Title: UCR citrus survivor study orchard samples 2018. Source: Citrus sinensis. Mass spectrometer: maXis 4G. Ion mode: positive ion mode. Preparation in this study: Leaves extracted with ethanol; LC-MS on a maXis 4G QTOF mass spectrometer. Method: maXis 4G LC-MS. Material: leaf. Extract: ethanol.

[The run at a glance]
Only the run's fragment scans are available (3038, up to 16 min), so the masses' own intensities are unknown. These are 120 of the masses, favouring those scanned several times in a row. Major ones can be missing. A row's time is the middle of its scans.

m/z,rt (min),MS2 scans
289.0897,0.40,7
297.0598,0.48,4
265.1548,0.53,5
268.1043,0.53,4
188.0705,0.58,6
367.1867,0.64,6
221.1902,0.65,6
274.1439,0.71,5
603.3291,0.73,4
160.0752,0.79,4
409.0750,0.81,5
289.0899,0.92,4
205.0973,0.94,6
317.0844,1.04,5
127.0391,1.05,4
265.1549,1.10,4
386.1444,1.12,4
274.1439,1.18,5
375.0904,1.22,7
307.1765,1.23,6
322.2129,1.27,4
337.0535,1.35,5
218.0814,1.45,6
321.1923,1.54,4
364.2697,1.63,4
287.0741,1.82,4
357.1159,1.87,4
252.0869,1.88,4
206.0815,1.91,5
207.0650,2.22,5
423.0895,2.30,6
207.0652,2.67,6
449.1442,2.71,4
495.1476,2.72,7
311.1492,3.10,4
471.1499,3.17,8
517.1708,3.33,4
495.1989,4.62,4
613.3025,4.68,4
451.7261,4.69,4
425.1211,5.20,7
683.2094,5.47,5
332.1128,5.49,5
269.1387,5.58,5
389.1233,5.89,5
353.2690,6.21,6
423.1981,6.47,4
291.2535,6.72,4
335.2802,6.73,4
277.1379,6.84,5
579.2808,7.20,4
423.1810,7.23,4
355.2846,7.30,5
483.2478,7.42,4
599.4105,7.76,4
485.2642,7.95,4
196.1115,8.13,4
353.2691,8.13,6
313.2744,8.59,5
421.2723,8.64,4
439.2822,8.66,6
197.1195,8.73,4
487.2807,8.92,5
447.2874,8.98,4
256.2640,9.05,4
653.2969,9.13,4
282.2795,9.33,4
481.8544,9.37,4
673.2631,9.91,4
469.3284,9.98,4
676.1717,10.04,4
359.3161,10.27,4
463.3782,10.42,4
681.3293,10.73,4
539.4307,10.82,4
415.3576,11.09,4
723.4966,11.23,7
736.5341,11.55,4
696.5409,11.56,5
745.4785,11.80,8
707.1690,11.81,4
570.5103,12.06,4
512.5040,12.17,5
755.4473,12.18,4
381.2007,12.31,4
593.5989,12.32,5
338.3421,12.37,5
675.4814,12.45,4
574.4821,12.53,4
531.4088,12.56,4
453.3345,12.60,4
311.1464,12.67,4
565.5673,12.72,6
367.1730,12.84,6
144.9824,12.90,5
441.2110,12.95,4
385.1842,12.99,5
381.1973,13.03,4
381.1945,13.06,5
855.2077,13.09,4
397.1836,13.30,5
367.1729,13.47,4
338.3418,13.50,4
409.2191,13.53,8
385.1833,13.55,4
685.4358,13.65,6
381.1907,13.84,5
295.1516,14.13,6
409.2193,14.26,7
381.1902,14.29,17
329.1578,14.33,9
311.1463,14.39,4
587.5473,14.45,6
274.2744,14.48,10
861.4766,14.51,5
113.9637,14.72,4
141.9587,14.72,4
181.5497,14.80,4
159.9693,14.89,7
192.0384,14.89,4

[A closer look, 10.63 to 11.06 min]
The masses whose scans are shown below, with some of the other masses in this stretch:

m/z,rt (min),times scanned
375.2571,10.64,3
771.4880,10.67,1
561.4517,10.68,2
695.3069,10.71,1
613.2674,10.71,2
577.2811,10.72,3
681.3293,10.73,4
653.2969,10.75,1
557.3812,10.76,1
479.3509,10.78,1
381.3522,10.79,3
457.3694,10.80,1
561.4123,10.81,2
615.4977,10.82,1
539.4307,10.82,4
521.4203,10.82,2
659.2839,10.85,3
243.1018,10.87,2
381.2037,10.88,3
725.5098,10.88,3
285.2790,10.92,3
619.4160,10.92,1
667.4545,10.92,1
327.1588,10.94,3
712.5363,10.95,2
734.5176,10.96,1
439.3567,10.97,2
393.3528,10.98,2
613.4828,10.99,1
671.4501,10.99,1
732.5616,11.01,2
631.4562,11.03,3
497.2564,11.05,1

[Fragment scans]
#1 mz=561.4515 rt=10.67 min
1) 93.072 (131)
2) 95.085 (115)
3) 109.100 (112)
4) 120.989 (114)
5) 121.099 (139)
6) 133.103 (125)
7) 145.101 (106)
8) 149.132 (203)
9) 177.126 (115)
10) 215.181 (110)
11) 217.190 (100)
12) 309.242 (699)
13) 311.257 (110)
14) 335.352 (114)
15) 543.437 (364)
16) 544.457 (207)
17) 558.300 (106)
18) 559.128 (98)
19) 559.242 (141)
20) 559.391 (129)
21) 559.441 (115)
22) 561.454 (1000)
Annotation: Ion formula C35H61O5+; adduct and structure open.

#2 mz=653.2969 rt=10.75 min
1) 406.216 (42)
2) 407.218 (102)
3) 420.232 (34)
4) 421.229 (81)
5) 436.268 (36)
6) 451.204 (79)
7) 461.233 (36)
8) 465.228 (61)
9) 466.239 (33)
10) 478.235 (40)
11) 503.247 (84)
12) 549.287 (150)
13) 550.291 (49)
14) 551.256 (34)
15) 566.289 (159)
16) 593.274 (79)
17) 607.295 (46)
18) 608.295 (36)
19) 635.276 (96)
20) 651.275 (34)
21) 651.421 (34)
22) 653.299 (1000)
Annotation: Likely formula C37H40N4O7 ([M+H]+, ion C37H41N4O7+).
Possible structures for C37H40N4O7 [M+H]+ (probability):
- Haplophytine, COc1c(C23CCN(C)C4(CCC(=O)N4c4c(O)cccc42)C3=O)cc2c(c1OC)N(C)C1C=CC34CCCN5CCC21C53OC(=O)C4: 31%
- something else: 69%
Peak assignments:
- m/z 406.216 C29H28NO+
- m/z 407.218 C21H31N2O6+
- m/z 420.232 C30H30NO+
- m/z 451.204 C34H27O+
- m/z 466.239 C31H32NO3+
- m/z 503.247 C34H33NO3+•
- m/z 549.287 C34H37N4O3+
- m/z 551.256 C34H35N2O5+
- m/z 566.289 C36H40NO5+ loss of CHN3O2
- m/z 593.274 C35H37N4O5+ loss of C2H4O2
- m/z 653.299 precursor

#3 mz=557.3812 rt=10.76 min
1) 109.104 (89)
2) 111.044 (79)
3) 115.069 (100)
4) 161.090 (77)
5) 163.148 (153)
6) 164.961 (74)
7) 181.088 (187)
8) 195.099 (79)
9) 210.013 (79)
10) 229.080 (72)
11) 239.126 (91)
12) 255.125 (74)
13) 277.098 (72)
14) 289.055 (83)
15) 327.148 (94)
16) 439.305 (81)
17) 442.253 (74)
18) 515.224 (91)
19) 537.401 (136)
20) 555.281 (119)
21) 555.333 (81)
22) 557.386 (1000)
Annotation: Tentative composition C34H53O6+. A better scan would help confirm this.

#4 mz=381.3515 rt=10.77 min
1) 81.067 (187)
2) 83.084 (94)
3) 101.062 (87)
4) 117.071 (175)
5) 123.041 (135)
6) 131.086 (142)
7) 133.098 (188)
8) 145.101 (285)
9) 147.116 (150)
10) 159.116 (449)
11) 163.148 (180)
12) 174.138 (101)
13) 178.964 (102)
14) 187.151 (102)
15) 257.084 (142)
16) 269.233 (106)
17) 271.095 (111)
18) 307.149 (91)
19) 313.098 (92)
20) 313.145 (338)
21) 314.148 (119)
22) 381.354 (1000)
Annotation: Low-mass fragments fit 163.148 C12H19+, 159.116 C12H15+, 147.116 C11H15+, 145.101 C11H13+, 131.086 C10H11+.

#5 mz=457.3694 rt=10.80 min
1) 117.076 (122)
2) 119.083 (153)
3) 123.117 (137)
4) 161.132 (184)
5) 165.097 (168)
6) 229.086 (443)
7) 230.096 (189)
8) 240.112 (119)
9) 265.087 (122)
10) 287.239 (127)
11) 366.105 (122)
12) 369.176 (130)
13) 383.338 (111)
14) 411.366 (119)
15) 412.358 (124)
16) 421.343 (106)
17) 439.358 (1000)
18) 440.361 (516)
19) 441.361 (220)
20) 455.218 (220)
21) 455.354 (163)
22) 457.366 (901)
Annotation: Tentative composition C30H49O3+.

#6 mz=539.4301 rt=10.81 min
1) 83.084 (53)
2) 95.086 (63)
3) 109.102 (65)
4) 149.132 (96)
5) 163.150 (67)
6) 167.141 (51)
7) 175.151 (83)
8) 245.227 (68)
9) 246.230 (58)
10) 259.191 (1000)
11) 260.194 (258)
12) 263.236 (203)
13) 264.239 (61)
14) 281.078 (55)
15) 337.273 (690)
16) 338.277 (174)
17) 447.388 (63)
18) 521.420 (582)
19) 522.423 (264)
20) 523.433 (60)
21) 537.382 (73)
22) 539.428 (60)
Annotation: Tentative composition C32H59O6+.
Peak assignments:
- m/z 95.086 C7H11+
- m/z 109.102 C8H13+
- m/z 149.132 C11H17+
- m/z 245.227 C18H29+
- m/z 259.191 C14H27O4+
- m/z 337.273 C21H37O3+
- m/z 521.420 C32H57O5+ loss of H2O
- m/z 539.428 precursor

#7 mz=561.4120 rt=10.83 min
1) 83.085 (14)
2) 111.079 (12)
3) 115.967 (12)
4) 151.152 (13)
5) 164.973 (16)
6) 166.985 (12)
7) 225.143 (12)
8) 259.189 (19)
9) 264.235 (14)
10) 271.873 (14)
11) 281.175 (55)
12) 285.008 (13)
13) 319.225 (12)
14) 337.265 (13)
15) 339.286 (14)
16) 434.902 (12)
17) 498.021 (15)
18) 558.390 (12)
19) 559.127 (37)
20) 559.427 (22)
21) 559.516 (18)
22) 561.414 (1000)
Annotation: Ion formula C32H58NaO6+; adduct and structure open. Another ion of the same compound would help confirm this.

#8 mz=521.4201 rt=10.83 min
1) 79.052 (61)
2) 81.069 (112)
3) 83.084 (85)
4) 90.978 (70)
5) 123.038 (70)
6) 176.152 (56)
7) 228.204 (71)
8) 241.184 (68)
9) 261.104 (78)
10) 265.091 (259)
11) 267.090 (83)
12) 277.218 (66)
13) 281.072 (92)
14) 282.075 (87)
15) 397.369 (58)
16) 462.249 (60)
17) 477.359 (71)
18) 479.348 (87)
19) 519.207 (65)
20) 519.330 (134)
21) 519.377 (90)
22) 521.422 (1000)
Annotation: Tentative composition C32H57O5+. A better scan would help confirm this.

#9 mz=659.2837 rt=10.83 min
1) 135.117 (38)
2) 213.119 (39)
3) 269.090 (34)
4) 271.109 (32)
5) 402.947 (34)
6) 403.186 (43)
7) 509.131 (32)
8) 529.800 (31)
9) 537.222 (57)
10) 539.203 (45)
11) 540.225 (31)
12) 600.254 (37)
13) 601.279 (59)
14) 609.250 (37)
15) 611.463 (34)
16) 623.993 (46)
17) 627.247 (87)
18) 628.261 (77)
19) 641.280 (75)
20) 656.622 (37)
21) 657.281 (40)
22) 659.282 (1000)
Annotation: Tentative composition C36H44NaO10+. A better scan would help confirm this.

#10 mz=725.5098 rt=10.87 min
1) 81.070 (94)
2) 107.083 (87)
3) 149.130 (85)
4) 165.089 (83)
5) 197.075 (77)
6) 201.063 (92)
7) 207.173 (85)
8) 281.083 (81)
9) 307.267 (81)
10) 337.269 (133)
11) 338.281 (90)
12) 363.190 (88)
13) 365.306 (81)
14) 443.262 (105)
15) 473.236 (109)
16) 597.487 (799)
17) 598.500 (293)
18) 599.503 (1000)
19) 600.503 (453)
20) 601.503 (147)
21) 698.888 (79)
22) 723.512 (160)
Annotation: Likely formula C41H73O8P ([M+H]+, ion C41H74O8P+).
Possible structures for C41H73O8P [M+H]+ (probability):
- CCCCCC=CCC=CCCCCCCCC(=O)OCC(COP(=O)(O)OCC)OC(=O)CCCCCCCC=CCC=CCCCCC: 17%
- CCCC=CCC=CCCCCCCCC(=O)OCC(COP(=O)(O)OCC)OC(=O)CCCCCCCCCC=CCC=CCCCCC: 13%
- CCCCC=CCCCCCCCC(=O)OCC(COP(=O)(O)OCC)OC(=O)CCCCCCCCC=CCC=CCC=CCCCCC: 5%
- something else: 65%
Peak assignments:
- m/z 81.070 C6H9+
- m/z 365.306 C23H41O3+
- m/z 599.503 C39H67O4+

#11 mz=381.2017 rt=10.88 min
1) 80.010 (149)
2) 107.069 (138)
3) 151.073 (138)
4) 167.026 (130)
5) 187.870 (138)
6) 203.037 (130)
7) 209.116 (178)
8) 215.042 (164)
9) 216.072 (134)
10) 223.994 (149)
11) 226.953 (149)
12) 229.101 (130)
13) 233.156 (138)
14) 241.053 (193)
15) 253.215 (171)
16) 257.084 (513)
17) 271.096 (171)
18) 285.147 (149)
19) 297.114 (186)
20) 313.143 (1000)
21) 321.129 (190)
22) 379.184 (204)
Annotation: Tentative composition C22H30NaO4+. A better scan would help confirm this.

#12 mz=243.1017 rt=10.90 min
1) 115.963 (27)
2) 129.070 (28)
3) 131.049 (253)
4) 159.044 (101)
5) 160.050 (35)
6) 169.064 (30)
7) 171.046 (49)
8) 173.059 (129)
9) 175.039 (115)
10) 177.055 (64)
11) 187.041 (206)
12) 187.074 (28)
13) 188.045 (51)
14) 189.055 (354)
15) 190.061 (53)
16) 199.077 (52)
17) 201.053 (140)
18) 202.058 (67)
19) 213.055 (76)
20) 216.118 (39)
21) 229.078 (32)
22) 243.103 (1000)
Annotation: Losses from the precursor: C5H8 to 175.039. Low-mass fragments fit 129.070 C10H9+.

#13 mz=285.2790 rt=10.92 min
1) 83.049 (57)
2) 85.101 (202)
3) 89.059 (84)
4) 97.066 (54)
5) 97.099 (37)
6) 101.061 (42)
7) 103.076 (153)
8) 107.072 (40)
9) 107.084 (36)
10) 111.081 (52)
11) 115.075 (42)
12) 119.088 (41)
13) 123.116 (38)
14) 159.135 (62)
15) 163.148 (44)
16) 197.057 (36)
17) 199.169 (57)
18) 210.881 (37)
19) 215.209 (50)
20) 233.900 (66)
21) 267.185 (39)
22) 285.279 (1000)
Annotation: Ion formula C18H37O2+; adduct and structure open.

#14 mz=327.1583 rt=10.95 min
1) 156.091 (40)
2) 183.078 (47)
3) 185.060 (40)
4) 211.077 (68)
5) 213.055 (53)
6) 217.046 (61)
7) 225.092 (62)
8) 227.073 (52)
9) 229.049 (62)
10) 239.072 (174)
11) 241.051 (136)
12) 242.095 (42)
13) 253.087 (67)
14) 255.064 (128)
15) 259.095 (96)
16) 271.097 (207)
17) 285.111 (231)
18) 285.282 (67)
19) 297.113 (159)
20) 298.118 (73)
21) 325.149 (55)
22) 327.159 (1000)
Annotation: Ion formula C20H23O4+; adduct and structure open. A better scan would help confirm this.

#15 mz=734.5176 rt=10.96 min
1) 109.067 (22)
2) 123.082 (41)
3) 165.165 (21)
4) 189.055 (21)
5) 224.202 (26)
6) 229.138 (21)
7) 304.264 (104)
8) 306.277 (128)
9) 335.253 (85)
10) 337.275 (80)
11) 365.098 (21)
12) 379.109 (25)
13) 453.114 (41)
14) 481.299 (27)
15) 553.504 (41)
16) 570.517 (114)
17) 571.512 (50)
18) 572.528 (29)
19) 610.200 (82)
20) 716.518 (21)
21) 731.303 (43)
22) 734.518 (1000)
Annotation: Ion formula C40H73NNaO9+; adduct and structure open. Another ion of the same compound would help confirm this.

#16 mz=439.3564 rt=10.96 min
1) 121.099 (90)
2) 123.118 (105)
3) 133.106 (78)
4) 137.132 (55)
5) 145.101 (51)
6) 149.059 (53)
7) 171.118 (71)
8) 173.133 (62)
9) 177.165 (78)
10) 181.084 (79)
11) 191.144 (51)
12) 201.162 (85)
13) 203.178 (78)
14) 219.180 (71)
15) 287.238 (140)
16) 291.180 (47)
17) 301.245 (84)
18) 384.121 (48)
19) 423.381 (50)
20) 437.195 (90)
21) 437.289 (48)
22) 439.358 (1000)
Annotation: Tentative composition C30H47O2+.

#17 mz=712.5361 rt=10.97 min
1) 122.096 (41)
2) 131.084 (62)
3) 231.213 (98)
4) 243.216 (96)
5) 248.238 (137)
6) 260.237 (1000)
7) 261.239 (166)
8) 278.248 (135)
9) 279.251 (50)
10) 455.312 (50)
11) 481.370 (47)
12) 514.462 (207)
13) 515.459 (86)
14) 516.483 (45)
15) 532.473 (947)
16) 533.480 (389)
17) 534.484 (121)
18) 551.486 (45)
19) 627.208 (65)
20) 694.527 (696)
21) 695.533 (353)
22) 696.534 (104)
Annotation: Tentatively the lipid HexCer 34:3;O3 (C40H73NO9, [M+H]+).
Peak assignments:
- m/z 122.096 C8H12N+
- m/z 248.238 C17H30N+
- m/z 260.237 C18H30N+
- m/z 278.248 C18H32NO+
- m/z 514.462 C34H60NO2+
- m/z 515.459 C38H59+
- m/z 532.473 C34H62NO3+
- m/z 533.480 C34H63NO3+•
- m/z 694.527 C40H72NO8+ loss of H2O
- m/z 695.533 C40H73NO8+•

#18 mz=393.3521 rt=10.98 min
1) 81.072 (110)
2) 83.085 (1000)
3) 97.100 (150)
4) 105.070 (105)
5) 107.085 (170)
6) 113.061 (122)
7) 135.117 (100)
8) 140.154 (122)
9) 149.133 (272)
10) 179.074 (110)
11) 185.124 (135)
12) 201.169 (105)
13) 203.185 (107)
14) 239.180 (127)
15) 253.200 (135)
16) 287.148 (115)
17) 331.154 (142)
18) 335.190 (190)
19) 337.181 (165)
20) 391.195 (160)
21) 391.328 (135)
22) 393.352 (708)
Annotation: Tentative composition C29H45+. A better scan would help confirm this.

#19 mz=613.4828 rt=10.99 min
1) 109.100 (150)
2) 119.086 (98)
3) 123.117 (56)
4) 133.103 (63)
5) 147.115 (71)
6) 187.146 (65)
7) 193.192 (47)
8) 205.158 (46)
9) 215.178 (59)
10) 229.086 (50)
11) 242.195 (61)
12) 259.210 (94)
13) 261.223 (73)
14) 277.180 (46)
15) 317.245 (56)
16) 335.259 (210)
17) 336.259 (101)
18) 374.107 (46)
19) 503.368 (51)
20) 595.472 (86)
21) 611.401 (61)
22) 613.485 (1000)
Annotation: Likely formula C39H64O5 ([M+H]+, ion C39H65O5+).

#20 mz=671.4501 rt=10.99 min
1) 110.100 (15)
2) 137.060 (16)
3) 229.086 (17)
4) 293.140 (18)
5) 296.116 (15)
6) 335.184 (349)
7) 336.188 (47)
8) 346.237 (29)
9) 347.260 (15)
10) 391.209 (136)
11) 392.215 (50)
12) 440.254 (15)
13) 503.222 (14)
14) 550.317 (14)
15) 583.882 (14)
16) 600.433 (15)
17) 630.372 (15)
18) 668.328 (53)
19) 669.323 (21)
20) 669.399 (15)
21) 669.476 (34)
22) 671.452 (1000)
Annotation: Tentative composition C38H64NaO8+. A better scan would help confirm this.
Peak assignments:
- m/z 137.060 C8H9O2+
- m/z 229.086 C14H13O3+
- m/z 391.209 C20H32NaO6+
- m/z 671.452 precursor

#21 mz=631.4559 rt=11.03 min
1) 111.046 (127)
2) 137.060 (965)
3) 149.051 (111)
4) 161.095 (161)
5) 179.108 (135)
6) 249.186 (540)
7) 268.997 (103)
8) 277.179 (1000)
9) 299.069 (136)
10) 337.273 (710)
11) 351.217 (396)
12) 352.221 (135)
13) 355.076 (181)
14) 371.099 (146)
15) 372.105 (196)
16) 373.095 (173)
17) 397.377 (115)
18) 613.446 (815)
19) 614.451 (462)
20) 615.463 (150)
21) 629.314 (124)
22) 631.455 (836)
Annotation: Tentative composition C38H63O7+.
Peak assignments:
- m/z 137.060 C8H9O2+
- m/z 277.179 C17H25O3+
- m/z 337.273 C21H37O3+
- m/z 351.217 C20H31O5+
- m/z 613.446 C38H61O6+ loss of H2O

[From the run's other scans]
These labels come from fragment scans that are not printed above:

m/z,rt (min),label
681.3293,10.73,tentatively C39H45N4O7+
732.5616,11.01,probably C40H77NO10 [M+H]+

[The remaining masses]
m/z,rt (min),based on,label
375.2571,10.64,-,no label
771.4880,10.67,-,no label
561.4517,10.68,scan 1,probably C35H61O5+
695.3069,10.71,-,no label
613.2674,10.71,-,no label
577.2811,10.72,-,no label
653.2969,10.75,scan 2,probably C37H40N4O7 [M+H]+
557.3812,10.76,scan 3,tentatively C34H53O6+
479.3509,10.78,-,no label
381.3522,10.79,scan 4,no label
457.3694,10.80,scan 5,tentatively C30H49O3+
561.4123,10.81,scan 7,probably C32H58NaO6+
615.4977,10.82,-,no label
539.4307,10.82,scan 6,tentatively C32H59O6+
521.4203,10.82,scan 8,tentatively C32H57O5+
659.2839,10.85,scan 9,tentatively C36H44NaO10+
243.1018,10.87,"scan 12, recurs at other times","no label (perhaps background, or a peak's tail)"
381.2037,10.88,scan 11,tentatively C22H30NaO4+
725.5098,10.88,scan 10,probably C41H73O8P [M+H]+
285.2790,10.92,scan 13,probably C18H37O2+
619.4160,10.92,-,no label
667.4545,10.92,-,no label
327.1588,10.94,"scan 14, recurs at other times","probably C20H23O4+ (perhaps background, or a peak's tail)"
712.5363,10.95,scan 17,"tentatively HexCer 34:3;O3, C40H73NO9 [M+H]+"
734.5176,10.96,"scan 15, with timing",probably [M+Na]+ of the molecule that gives 712.5363 (tentatively HexCer 34:3;O3)
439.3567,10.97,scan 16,tentatively C30H47O2+
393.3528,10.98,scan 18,tentatively C29H45+
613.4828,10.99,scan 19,probably C39H64O5 [M+H]+
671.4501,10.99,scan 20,tentatively C38H64NaO8+
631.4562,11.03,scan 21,tentatively C38H63O7+
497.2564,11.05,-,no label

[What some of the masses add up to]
- At 10.95 min, 2 masses probably come from one molecule, tentatively HexCer 34:3;O3 (C40H73NO9): 712.5363 [M+H]+ and 734.5176 [M+Na]+.